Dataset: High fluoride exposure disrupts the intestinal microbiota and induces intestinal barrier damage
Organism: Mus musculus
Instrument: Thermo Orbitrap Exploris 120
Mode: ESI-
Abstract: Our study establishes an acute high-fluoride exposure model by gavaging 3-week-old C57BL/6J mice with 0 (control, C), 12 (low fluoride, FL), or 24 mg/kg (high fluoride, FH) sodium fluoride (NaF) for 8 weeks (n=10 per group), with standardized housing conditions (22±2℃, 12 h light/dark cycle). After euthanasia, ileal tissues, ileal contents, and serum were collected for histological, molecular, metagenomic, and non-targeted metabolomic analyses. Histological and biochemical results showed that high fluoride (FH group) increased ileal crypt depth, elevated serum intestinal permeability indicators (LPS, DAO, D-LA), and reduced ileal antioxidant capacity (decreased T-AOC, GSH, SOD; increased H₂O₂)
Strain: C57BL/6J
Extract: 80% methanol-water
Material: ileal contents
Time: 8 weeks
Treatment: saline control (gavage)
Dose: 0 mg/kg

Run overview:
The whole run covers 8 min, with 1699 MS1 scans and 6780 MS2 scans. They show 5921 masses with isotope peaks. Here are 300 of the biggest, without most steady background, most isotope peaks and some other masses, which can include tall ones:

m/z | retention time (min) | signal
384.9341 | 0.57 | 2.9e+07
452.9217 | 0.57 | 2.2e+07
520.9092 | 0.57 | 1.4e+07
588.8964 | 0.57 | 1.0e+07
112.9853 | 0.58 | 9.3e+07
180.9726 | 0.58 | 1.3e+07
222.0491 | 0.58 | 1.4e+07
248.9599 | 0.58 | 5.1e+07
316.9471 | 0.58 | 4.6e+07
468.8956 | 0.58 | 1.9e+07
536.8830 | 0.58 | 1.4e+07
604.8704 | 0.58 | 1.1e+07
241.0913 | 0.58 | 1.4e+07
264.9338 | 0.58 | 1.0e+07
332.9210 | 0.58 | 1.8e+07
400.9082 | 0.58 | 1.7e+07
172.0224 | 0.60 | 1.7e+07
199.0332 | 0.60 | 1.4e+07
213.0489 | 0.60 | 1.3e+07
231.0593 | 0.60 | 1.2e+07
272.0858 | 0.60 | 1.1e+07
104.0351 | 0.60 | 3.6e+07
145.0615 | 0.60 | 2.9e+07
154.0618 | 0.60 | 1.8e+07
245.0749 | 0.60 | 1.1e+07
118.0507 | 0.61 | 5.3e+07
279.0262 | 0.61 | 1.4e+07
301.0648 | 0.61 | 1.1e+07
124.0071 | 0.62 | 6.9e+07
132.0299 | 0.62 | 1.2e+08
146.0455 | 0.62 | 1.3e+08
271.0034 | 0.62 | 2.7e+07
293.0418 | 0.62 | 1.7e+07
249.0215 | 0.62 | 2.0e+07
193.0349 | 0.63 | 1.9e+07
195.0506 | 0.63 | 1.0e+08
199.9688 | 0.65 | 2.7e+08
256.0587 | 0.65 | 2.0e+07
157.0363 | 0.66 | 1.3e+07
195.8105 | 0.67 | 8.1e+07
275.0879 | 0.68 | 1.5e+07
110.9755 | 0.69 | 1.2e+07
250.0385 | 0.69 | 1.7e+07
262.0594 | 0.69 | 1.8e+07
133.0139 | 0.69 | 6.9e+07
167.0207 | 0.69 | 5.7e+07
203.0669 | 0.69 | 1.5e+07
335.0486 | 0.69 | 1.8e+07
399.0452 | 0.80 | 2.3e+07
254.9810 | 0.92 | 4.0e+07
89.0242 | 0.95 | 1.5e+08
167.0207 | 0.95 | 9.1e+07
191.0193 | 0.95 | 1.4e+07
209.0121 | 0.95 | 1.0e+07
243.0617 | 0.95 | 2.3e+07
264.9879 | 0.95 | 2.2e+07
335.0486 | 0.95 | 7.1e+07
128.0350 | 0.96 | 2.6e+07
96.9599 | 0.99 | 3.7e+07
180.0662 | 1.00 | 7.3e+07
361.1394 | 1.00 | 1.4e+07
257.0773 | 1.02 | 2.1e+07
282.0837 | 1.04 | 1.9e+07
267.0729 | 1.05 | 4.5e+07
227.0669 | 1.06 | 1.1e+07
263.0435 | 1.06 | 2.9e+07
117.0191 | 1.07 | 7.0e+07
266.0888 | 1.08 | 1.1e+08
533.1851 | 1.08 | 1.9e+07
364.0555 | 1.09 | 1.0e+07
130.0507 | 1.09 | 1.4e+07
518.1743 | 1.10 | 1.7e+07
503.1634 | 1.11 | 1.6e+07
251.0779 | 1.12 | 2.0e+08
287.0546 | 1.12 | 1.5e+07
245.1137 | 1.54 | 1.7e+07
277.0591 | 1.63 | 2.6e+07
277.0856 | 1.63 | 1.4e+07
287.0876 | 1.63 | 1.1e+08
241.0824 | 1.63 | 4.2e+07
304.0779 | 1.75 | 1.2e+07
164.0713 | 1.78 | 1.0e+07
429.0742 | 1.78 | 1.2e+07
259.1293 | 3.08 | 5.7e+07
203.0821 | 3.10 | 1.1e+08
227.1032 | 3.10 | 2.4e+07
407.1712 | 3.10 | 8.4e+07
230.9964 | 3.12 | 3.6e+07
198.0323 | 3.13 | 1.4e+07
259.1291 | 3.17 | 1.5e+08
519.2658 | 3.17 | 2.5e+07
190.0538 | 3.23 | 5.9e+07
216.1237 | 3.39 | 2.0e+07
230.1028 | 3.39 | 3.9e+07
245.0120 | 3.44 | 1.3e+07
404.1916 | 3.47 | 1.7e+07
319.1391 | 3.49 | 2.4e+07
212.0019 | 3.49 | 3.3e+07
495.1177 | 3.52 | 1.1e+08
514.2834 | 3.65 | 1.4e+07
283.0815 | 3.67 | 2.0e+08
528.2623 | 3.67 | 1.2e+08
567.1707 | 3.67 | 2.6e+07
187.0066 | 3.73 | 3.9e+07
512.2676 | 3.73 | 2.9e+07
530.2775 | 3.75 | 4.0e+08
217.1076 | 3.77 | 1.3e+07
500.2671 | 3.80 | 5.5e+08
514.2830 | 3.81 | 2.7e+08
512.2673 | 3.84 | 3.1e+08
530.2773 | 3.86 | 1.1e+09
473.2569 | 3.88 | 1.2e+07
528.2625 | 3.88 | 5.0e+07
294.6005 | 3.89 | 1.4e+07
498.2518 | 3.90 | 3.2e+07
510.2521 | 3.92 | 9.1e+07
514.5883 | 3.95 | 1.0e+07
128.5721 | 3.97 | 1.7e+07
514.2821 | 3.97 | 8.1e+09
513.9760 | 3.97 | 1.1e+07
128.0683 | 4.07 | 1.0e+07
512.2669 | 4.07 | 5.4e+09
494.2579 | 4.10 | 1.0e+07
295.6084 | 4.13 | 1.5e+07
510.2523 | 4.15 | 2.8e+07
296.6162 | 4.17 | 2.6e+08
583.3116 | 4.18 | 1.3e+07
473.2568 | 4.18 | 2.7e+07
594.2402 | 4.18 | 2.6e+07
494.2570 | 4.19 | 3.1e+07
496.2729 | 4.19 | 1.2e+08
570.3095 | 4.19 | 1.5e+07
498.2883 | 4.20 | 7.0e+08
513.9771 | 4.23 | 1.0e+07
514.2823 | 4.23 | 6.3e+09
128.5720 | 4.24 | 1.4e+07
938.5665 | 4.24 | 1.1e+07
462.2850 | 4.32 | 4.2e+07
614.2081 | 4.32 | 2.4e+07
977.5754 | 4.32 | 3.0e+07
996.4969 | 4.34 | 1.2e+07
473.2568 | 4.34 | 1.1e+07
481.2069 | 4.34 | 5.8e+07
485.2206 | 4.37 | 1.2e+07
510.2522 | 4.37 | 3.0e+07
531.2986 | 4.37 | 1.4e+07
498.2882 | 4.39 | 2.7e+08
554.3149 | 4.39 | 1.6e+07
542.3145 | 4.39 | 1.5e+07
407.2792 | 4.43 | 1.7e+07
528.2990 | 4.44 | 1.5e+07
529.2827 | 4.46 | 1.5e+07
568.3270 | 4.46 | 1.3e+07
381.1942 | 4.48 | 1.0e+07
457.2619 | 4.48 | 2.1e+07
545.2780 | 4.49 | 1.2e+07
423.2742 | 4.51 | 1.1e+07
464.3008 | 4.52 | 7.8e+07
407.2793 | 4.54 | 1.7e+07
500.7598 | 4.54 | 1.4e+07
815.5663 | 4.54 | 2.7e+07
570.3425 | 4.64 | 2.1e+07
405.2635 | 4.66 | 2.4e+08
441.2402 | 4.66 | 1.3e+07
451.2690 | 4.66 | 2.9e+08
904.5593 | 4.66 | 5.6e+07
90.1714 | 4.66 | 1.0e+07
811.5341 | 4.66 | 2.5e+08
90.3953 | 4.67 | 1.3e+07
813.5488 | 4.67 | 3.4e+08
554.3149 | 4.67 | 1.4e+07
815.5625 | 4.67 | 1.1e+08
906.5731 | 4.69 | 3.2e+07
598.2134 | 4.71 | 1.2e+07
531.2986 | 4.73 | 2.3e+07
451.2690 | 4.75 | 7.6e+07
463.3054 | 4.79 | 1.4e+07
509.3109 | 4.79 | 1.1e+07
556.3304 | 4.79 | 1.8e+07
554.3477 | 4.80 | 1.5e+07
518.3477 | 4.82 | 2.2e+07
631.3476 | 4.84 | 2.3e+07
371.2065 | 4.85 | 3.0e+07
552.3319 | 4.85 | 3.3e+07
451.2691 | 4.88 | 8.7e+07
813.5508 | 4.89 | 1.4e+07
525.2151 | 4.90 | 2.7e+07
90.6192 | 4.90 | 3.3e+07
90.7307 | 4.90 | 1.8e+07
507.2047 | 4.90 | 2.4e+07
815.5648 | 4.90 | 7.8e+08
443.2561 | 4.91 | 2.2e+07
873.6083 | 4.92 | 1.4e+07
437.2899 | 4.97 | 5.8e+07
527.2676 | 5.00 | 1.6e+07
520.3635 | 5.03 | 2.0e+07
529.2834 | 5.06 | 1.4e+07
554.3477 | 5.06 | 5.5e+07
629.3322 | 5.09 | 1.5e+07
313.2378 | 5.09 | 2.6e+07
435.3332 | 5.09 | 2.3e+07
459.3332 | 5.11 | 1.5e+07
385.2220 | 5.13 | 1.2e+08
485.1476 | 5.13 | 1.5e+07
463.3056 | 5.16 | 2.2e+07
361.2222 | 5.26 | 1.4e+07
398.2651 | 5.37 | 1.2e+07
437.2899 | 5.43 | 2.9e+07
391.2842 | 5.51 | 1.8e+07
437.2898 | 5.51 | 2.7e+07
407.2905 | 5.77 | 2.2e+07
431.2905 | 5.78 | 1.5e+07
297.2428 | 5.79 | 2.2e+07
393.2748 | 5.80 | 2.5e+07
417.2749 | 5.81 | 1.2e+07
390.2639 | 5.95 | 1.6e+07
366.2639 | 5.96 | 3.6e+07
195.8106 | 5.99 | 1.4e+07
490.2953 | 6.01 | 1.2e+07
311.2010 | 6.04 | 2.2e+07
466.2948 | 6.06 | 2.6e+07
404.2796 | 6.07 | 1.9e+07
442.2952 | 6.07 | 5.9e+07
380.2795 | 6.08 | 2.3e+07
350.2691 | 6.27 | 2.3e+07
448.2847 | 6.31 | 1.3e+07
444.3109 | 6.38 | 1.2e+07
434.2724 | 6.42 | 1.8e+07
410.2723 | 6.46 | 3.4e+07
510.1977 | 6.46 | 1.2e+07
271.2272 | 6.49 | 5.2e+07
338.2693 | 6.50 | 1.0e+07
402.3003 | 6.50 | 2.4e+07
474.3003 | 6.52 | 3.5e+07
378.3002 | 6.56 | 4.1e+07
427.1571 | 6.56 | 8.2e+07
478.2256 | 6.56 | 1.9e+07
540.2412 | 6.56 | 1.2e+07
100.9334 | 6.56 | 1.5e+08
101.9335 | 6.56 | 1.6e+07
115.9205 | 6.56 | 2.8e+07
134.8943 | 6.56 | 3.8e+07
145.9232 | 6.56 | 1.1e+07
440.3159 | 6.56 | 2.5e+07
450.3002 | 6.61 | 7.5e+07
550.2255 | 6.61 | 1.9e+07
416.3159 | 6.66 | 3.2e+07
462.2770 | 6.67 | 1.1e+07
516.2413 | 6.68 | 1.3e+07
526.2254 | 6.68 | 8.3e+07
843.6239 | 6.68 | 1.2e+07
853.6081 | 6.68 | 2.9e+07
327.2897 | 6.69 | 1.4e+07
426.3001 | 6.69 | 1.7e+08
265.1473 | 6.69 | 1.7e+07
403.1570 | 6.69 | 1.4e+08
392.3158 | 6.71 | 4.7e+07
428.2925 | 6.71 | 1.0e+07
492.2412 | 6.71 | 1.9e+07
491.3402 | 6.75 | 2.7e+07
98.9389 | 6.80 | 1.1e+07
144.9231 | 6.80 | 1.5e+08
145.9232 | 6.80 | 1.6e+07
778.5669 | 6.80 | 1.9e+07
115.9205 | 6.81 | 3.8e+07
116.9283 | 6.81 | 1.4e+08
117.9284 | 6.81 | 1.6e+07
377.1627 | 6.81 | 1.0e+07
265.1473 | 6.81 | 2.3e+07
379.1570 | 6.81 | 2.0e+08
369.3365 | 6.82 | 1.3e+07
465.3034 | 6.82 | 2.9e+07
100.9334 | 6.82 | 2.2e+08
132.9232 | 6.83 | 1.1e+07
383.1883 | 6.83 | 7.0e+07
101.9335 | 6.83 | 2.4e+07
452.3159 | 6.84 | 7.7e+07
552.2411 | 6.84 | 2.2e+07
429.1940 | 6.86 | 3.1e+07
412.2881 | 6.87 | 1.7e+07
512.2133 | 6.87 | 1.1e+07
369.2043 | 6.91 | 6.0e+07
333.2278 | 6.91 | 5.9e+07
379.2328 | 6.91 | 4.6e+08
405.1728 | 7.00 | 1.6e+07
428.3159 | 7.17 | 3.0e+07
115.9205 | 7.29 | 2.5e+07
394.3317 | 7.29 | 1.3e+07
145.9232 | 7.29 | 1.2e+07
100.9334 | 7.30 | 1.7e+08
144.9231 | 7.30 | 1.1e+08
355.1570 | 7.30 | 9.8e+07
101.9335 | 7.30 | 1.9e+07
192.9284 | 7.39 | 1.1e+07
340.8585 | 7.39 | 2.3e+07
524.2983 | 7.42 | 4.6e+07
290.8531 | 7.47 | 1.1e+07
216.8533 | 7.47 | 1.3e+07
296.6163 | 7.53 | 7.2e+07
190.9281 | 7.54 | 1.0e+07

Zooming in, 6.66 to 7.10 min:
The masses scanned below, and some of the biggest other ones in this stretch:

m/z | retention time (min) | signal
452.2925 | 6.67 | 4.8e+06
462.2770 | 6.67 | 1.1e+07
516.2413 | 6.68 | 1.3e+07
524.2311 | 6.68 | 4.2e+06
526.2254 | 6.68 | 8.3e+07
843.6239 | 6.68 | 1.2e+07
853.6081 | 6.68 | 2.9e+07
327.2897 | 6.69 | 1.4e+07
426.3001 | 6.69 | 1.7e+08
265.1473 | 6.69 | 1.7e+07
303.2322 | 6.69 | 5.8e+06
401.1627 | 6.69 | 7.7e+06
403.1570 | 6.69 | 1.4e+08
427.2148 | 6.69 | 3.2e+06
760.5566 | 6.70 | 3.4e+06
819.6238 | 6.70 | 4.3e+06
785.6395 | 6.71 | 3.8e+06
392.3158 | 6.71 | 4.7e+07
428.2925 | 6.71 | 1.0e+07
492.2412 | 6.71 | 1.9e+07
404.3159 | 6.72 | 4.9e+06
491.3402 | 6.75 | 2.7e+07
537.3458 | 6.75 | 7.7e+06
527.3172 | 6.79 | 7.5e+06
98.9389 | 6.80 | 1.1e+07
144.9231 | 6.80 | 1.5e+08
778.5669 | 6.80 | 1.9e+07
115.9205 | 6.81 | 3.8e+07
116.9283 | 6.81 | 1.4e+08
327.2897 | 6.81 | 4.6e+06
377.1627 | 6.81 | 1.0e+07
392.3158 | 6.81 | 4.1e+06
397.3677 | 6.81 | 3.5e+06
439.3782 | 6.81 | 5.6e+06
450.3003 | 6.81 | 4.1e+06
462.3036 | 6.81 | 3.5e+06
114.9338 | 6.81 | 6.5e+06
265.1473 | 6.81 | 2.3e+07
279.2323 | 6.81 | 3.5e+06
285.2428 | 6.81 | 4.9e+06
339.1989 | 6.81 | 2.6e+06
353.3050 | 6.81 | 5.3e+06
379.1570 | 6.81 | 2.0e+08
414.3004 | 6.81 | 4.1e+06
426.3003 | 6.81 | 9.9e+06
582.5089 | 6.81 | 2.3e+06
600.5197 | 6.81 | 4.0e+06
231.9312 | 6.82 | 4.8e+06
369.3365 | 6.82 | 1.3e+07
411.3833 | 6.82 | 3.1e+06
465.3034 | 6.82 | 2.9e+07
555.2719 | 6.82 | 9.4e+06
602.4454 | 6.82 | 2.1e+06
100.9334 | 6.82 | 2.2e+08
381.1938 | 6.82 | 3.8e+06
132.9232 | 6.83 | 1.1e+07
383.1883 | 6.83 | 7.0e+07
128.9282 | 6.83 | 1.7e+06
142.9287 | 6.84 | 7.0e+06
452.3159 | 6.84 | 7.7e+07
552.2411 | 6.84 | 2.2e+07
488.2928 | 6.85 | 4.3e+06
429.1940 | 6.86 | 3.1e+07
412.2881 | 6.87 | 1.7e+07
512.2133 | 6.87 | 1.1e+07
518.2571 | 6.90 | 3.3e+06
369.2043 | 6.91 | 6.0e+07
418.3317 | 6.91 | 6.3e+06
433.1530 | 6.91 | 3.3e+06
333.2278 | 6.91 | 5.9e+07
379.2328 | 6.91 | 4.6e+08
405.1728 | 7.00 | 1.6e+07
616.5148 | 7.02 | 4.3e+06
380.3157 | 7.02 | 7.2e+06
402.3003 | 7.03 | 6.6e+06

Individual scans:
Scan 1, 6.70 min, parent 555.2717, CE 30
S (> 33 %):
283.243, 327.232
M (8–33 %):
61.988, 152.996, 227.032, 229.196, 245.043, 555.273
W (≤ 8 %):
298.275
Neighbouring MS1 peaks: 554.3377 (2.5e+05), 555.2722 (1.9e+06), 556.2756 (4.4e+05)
[M-H]- of LPG 22:6, C28H45O9P (rule-based lipid annotation).
Annotated peaks:
m/z 555.273 C28H44O9P- (precursor)
m/z 327.232 C22H31O2-
m/z 283.243 C21H31-
m/z 245.043 C6H14O8P-
m/z 229.196 C17H25-
m/z 227.032 C6H12O7P-
m/z 152.996 C3H6O5P-

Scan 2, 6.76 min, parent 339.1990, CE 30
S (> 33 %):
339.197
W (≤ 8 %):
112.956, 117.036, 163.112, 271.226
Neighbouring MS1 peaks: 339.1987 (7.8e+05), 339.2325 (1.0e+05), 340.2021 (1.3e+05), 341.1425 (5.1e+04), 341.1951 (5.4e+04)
Best ion formula, uncertain: C19H31O3S-. This scan alone may not settle the call.
Annotated peaks:
m/z 339.197 C19H31O3S- (precursor)
m/z 163.112 C11H15O-

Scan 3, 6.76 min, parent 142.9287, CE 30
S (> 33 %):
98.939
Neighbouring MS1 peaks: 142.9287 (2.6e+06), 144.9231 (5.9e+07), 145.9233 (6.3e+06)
Likely inorganic or metal-containing ion. This scan alone may not settle the call.

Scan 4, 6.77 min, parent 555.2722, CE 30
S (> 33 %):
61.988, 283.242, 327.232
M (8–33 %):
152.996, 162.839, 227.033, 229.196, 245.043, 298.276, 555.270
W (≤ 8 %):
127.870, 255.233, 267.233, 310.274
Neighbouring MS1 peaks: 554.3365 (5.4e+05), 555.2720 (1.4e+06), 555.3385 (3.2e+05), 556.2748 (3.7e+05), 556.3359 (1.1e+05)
Lipid: LPG 22:6 (C28H45O9P, [M-H]-).
Annotated peaks:
m/z 555.270 C28H44O9P- (precursor)
m/z 327.232 C22H31O2-
m/z 283.242 C21H31-
m/z 267.233 C17H31O2-
m/z 255.233 C16H31O2-
m/z 245.043 C6H14O8P-
m/z 229.196 C17H25-
m/z 227.033 C6H12O7P-
m/z 152.996 C3H6O5P-

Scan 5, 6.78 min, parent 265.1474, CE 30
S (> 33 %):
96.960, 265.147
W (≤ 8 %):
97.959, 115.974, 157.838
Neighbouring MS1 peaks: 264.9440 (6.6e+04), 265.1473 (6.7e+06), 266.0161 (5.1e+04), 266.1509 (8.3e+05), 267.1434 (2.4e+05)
Ion C12H25O4S-, likely [M-H]- of C12H26O4S; structure open.
Annotated peaks:
m/z 265.147 C12H25O4S- (precursor)
m/z 96.960 HO4S-

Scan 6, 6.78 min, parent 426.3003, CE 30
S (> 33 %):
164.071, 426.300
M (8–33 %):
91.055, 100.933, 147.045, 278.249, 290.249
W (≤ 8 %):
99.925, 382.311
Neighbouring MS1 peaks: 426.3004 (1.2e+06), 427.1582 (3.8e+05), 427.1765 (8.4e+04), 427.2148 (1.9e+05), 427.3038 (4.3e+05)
Composition C27H40NO3-; not identified further. Likely class: Carboxylic acids and derivatives.
Annotated peaks:
m/z 426.300 C27H40NO3- (precursor)
m/z 382.311 C26H40NO- (loss of CO2)
m/z 290.249 C19H32NO-
m/z 278.249 C18H32NO-
m/z 164.071 C9H10NO2-
m/z 147.045 C9H7O2-
m/z 91.055 C7H7-

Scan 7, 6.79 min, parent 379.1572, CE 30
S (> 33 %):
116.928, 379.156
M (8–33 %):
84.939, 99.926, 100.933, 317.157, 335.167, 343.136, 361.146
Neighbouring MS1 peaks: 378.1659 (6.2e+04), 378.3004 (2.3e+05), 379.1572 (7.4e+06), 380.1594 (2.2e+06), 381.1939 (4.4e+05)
Likely metal adduct ion.

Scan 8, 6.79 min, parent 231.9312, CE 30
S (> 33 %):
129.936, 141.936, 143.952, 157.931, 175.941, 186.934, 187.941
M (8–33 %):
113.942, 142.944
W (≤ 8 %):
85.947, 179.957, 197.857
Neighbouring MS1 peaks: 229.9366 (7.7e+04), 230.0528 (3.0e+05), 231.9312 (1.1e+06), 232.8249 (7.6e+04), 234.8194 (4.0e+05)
Likely inorganic or metal-containing ion.

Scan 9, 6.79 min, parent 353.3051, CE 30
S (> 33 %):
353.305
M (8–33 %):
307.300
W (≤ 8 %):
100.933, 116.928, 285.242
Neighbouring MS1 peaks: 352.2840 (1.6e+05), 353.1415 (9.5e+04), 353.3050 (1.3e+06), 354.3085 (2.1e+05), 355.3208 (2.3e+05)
Composition C22H41O3-; not identified further.
Annotated peaks:
m/z 353.305 C22H41O3- (precursor)
m/z 307.300 C21H39O- (loss of CH2O2)
m/z 285.242 C17H33O3- (loss of C5H8)

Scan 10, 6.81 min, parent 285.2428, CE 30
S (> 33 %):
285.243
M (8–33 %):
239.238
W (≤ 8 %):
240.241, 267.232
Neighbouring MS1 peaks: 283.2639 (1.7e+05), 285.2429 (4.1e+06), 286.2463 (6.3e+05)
Composition C17H33O3-; not identified further.
Annotated peaks:
m/z 285.243 C17H33O3- (precursor)
m/z 267.232 C17H31O2- (loss of H2O)
m/z 239.238 C16H31O- (loss of CH2O2)

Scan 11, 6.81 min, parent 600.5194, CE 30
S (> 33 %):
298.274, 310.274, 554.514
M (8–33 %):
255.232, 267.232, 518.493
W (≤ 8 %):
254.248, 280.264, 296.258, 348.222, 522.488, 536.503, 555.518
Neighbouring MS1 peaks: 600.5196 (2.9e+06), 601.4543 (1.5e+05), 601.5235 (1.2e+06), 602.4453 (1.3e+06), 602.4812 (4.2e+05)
Composition C35H70NO6-; not identified further.
Annotated peaks:
m/z 554.514 C34H68NO4- (loss of CH2O2)
m/z 536.503 C34H66NO3- (loss of CH2O2 + H2O)
m/z 522.488 C33H64NO3- (loss of C2H6O3)
m/z 518.493 C34H64NO2-
m/z 310.274 C19H36NO2-
m/z 298.274 C18H36NO2-
m/z 296.258 C18H34NO2-
m/z 280.264 C18H34NO-
m/z 267.232 C17H31O2-
m/z 255.232 C16H31O2-
m/z 254.248 C16H32NO-

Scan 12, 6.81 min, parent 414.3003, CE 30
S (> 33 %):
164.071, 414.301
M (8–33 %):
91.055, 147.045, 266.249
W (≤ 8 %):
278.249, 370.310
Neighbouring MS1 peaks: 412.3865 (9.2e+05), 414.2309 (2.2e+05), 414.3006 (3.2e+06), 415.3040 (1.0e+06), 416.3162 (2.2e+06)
Composition C26H40NO3-; not identified further.
Annotated peaks:
m/z 414.301 C26H40NO3- (precursor)
m/z 370.310 C25H40NO- (loss of CO2)
m/z 278.249 C18H32NO-
m/z 266.249 C17H32NO-
m/z 164.071 C9H10NO2-
m/z 147.045 C9H7O2-
m/z 91.055 C7H7-

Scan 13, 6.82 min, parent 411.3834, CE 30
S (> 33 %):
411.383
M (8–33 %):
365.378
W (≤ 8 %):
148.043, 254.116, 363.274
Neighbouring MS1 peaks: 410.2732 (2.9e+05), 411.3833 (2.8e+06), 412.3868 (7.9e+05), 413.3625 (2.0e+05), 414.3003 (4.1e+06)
Composition C26H51O3-; not identified further.
Annotated peaks:
m/z 411.383 C26H51O3- (precursor)
m/z 365.378 C25H49O- (loss of CH2O2)

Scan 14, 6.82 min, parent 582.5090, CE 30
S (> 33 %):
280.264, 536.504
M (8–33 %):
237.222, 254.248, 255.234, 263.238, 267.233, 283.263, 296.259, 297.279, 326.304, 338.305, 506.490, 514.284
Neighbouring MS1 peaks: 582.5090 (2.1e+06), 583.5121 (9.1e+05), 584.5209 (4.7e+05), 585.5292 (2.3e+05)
Composition C35H68NO5-; not identified further.
Annotated peaks:
m/z 536.504 C34H66NO3- (loss of CH2O2)
m/z 338.305 C21H40NO2-
m/z 297.279 C19H37O2-
m/z 296.259 C18H34NO2-
m/z 283.263 C18H35O2-
m/z 280.264 C18H34NO-
m/z 267.233 C17H31O2-
m/z 263.238 C18H31O-
m/z 254.248 C16H32NO-
m/z 237.222 C16H29O-

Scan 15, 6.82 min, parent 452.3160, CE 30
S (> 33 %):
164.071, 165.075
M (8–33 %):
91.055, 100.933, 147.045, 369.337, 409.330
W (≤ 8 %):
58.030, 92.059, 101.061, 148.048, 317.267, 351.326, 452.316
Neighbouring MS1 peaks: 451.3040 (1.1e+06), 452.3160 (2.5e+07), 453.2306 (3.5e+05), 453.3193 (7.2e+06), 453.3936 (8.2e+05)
No confident formula. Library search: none.

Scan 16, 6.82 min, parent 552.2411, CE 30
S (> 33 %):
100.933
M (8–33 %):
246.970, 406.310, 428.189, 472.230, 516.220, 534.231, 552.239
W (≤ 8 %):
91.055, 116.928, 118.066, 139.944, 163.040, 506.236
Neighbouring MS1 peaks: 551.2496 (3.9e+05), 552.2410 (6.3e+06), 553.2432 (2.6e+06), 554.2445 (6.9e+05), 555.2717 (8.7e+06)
Precursor loses H2O to 534.231, 2 H2O to 516.220. No confident formula. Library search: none.

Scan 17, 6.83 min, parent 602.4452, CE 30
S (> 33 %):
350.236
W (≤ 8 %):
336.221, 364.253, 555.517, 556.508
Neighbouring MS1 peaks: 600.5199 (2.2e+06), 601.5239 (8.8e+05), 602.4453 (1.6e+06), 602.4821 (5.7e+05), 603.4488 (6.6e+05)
Ion C33H64NO6S-, likely [M-H]- of C33H65NO6S; structure open.
Annotated peaks:
m/z 364.253 C18H38NO4S-
m/z 350.236 C17H36NO4S-
m/z 336.221 C16H34NO4S-

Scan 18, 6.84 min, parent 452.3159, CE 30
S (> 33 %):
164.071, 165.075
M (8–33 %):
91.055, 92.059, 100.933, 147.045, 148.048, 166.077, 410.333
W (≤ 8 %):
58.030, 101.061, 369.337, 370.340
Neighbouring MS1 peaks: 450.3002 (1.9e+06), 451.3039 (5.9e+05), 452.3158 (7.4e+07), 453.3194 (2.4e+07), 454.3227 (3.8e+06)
No confident formula. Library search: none.

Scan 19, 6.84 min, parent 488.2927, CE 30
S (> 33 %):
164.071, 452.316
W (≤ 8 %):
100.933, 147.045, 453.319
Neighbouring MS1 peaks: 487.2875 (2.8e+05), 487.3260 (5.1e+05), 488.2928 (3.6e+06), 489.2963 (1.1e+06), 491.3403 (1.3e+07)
Best ion formula, uncertain: C29H43ClNO3-.
Annotated peaks:
m/z 452.316 C29H42NO3- (loss of HCl)
m/z 164.071 C9H10NO2-
m/z 147.045 C9H7O2-

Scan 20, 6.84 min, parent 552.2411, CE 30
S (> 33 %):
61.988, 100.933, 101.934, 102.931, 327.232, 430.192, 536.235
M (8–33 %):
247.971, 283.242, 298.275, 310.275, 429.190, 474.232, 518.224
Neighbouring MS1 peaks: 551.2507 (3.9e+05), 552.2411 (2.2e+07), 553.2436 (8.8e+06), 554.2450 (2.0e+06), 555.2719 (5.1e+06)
No confident formula. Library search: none.

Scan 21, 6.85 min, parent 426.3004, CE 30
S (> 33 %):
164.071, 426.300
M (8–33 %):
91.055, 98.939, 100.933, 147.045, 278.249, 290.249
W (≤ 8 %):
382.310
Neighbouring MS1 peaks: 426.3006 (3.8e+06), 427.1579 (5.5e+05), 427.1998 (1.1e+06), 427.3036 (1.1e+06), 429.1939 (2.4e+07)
A weak lead: FA 18:2 amide of phenylalanine, C27H41NO3, [M-H]-.
Annotated peaks:
m/z 426.300 C27H40NO3- (precursor)
m/z 382.310 C26H40NO- (loss of CO2)
m/z 290.249 C19H32NO-
m/z 278.249 C18H32NO-
m/z 164.071 C9H10NO2-
m/z 147.045 C9H7O2-
m/z 91.055 C7H7-

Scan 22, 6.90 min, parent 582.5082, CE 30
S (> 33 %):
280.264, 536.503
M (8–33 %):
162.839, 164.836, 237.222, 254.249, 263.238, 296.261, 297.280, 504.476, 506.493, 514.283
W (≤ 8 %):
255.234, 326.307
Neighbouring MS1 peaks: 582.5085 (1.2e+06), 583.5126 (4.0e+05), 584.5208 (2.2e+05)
Composition C35H68NO5-; not identified further.
Annotated peaks:
m/z 536.503 C34H66NO3- (loss of CH2O2)
m/z 506.493 C33H64NO2- (loss of C2H4O3)
m/z 297.280 C19H37O2-
m/z 280.264 C18H34NO-
m/z 263.238 C18H31O-
m/z 237.222 C16H29O-

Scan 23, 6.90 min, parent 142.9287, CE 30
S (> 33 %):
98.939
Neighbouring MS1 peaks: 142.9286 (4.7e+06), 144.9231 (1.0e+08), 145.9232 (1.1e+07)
Likely inorganic or metal-containing ion. This scan alone may not settle the call.

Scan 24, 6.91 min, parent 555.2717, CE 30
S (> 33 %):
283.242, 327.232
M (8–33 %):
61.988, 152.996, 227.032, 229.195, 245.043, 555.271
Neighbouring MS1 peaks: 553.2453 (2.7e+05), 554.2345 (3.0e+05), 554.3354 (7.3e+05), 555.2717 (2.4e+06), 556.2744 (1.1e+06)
Level 3: LPG 22:6 | C28H45O9P | [M-H]-.
Annotated peaks:
m/z 555.271 C28H44O9P- (precursor)
m/z 327.232 C22H31O2-
m/z 283.242 C21H31-
m/z 245.043 C6H14O8P-
m/z 229.195 C17H25-
m/z 227.032 C6H12O7P-
m/z 152.996 C3H6O5P-

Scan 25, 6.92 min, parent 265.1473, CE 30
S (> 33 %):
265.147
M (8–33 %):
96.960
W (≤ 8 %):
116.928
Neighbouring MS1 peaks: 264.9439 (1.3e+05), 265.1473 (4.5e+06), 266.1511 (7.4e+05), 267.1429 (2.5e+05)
Dodecyl sulfate, CCCCCCCCCCCCOS(=O)(=O)O or a close isomer (C12H26O4S, [M-H]-).
Annotated peaks:
m/z 265.147 C12H25O4S- (precursor)
m/z 96.960 HO4S-

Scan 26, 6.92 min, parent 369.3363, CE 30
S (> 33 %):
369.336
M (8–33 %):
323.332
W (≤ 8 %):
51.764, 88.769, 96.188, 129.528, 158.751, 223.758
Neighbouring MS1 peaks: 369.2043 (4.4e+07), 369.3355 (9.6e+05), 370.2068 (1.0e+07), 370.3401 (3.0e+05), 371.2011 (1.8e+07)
Composition C23H45O3-; not identified further. This scan alone may not settle the call. The spectrum may be mixed.

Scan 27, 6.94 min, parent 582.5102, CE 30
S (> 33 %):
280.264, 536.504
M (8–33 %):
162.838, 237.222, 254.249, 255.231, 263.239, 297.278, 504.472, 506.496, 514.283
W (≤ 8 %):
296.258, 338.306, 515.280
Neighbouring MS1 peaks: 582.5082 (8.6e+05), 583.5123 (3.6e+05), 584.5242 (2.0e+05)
Composition C35H68NO5-; not identified further. This scan alone may not settle the call.
Annotated peaks:
m/z 536.504 C34H66NO3- (loss of CH2O2)
m/z 338.306 C21H40NO2-
m/z 296.258 C18H34NO2-
m/z 280.264 C18H34NO-
m/z 254.249 C16H32NO-
m/z 237.222 C16H29O-

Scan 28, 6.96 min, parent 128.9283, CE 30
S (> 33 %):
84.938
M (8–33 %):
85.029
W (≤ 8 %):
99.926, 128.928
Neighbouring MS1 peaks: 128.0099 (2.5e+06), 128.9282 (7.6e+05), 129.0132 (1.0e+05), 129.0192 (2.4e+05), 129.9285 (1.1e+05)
Likely inorganic or metal-containing ion.

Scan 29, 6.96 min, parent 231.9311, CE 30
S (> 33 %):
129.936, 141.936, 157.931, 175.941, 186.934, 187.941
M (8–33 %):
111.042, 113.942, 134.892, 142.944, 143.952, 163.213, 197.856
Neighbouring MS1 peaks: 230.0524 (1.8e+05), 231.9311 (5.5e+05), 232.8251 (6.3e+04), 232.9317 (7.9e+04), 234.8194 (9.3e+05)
Likely inorganic or metal-containing ion.

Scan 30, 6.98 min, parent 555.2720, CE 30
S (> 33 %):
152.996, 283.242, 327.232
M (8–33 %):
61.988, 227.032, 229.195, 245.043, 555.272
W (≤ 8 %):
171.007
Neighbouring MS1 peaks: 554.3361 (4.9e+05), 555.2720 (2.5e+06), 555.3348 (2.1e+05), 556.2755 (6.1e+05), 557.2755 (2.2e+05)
Lipid: LPG 22:6 (C28H45O9P, [M-H]-).
Annotated peaks:
m/z 555.272 C28H44O9P- (precursor)
m/z 327.232 C22H31O2-
m/z 283.242 C21H31-
m/z 245.043 C6H14O8P-
m/z 229.195 C17H25-
m/z 227.032 C6H12O7P-
m/z 171.007 C3H8O6P-
m/z 152.996 C3H6O5P-

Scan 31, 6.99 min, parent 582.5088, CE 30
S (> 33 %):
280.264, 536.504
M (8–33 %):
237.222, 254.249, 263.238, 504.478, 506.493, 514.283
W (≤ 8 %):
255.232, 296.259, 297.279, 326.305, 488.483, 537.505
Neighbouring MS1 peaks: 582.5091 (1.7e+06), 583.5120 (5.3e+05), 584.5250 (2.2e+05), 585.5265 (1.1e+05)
Composition C35H68NO5-; not identified further.
Annotated peaks:
m/z 536.504 C34H66NO3- (loss of CH2O2)
m/z 506.493 C33H64NO2- (loss of C2H4O3)
m/z 504.478 C33H62NO2- (loss of C2H6O3)
m/z 488.483 C33H62NO- (loss of C2H6O4)
m/z 326.305 C20H40NO2-
m/z 297.279 C19H37O2-
m/z 296.259 C18H34NO2-
m/z 280.264 C18H34NO-
m/z 263.238 C18H31O-
m/z 255.232 C16H31O2-
m/z 254.249 C16H32NO-
m/z 237.222 C16H29O-

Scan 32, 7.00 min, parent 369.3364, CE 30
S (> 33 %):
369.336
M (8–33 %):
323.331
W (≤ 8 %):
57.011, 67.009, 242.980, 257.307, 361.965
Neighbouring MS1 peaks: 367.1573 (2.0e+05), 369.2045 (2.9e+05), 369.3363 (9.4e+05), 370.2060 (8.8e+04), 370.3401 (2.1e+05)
Composition C23H45O3-; not identified further.
Annotated peaks:
m/z 369.336 C23H45O3- (precursor)
m/z 323.331 C22H43O- (loss of CH2O2)

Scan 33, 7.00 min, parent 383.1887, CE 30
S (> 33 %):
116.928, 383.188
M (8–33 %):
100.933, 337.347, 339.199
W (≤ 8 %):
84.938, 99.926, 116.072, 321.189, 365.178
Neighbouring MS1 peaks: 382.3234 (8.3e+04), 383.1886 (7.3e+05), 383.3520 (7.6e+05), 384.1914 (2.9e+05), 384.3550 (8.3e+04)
Precursor loses CO2 to 339.199. No confident formula. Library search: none. The spectrum may be mixed.

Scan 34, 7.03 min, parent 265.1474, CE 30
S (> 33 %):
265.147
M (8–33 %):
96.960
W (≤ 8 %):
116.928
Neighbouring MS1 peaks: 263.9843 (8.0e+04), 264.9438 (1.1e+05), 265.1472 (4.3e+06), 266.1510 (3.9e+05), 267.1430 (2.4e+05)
Dodecyl sulfate, CCCCCCCCCCCCOS(=O)(=O)O or a close isomer (C12H26O4S, [M-H]-). Likely class: Organic sulfuric acids and derivatives.
Annotated peaks:
m/z 265.147 C12H25O4S- (precursor)
m/z 96.960 HO4S-

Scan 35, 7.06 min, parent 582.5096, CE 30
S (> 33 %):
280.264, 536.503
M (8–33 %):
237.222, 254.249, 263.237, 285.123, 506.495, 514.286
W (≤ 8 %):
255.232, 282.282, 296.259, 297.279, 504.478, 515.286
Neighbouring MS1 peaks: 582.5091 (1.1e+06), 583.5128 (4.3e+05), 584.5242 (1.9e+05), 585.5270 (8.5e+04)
Composition C35H68NO5-; not identified further. Likely class: Sphingolipids.
Annotated peaks:
m/z 536.503 C34H66NO3- (loss of CH2O2)
m/z 506.495 C33H64NO2- (loss of C2H4O3)
m/z 504.478 C33H62NO2- (loss of C2H6O3)
m/z 297.279 C19H37O2-
m/z 296.259 C18H34NO2-
m/z 280.264 C18H34NO-
m/z 263.237 C18H31O-
m/z 255.232 C16H31O2-
m/z 254.249 C16H32NO-
m/z 237.222 C16H29O-

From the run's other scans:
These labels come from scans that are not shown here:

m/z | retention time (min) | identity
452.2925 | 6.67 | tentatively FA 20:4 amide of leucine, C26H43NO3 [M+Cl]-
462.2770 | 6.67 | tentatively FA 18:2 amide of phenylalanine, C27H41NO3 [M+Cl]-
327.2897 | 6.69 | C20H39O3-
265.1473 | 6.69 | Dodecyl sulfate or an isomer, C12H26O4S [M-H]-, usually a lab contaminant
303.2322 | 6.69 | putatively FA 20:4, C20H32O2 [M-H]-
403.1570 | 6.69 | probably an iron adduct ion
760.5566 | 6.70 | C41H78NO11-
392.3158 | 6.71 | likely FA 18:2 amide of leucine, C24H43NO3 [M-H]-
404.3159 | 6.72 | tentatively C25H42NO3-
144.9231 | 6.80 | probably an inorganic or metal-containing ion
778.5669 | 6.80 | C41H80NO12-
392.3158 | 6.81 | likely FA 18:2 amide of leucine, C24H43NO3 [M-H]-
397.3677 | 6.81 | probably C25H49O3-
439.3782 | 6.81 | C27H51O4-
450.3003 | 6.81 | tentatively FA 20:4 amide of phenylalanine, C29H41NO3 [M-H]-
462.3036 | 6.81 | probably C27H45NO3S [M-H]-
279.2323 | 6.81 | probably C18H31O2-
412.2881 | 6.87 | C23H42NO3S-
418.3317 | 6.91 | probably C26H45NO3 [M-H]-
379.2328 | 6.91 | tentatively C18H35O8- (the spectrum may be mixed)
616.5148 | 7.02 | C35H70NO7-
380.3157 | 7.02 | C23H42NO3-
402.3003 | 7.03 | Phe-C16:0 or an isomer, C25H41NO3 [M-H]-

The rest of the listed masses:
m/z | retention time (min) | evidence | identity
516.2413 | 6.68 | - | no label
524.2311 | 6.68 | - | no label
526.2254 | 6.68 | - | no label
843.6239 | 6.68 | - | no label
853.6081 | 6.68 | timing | probably [2M-H]- of the molecule that gives 462.2770 (tentatively FA 18:2 amide of phenylalanine)
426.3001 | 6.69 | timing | probably [M-H]- of the molecule that gives 462.2770 (tentatively FA 18:2 amide of phenylalanine)
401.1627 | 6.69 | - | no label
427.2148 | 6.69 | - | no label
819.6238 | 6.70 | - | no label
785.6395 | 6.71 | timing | probably [2M-H]- of the molecule that gives 392.3158 (likely FA 18:2 amide of leucine)
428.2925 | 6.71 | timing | probably [M+Cl]- of the molecule that gives 392.3158 (likely FA 18:2 amide of leucine)
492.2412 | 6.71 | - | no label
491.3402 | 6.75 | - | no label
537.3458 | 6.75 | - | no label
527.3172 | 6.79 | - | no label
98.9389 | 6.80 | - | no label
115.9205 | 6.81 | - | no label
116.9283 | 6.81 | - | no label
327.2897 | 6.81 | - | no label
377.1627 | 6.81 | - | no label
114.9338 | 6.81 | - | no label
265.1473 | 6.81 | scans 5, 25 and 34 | Dodecyl sulfate or an isomer, C12H26O4S [M-H]-, usually a lab contaminant
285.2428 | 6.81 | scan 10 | C17H33O3-
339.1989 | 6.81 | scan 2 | tentatively C19H31O3S-
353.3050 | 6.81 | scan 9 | C22H41O3-
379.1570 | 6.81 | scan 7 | probably a metal adduct ion
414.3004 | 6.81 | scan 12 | C26H40NO3-
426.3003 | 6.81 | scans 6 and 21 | tentatively FA 18:2 amide of phenylalanine, C27H41NO3 [M-H]-
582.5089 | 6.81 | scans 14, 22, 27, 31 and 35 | C35H68NO5-
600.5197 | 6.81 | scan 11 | C35H70NO6-
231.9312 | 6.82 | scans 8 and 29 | probably an inorganic or metal-containing ion
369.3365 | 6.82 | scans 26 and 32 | probably C23H45O3- (the spectrum may be mixed)
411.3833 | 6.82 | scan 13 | C26H51O3-
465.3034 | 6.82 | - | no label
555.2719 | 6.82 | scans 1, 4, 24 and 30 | LPG 22:6, C28H45O9P [M-H]-
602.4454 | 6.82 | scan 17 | probably C33H65NO6S [M-H]-
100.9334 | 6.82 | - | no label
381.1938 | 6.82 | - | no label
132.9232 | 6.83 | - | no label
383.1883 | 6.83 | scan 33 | no label
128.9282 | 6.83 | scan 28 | probably an inorganic or metal-containing ion
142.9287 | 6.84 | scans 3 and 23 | probably an inorganic or metal-containing ion
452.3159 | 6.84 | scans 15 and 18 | no label
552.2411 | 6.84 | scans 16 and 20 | no label
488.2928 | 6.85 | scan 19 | tentatively C29H43ClNO3-
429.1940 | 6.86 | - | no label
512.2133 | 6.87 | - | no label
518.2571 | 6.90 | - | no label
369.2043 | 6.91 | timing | probably [M+Cl]- of the molecule that gives 379.2328 (tentatively C17H34O6)
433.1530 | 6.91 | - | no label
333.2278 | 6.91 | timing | probably [M-H]- of the molecule that gives 379.2328 (tentatively C17H34O6)
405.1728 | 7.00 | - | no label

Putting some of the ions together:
- At 6.67 min, 3 masses probably come from one molecule, tentatively FA 18:2 amide of phenylalanine (C27H41NO3): 462.2770 [M+Cl]-, 426.3001 [M-H]- and 853.6081 [2M-H]-.
- At 6.71 min, 3 masses probably come from one molecule, likely FA 18:2 amide of leucine (C24H43NO3): 392.3158 [M-H]-, 428.2925 [M+Cl]- and 785.6395 [2M-H]-.
- At 6.91 min, 3 masses probably come from one molecule, C17H34O6: 379.2328 [M+HCOO]-, 333.2278 [M-H]- and 369.2043 [M+Cl]-.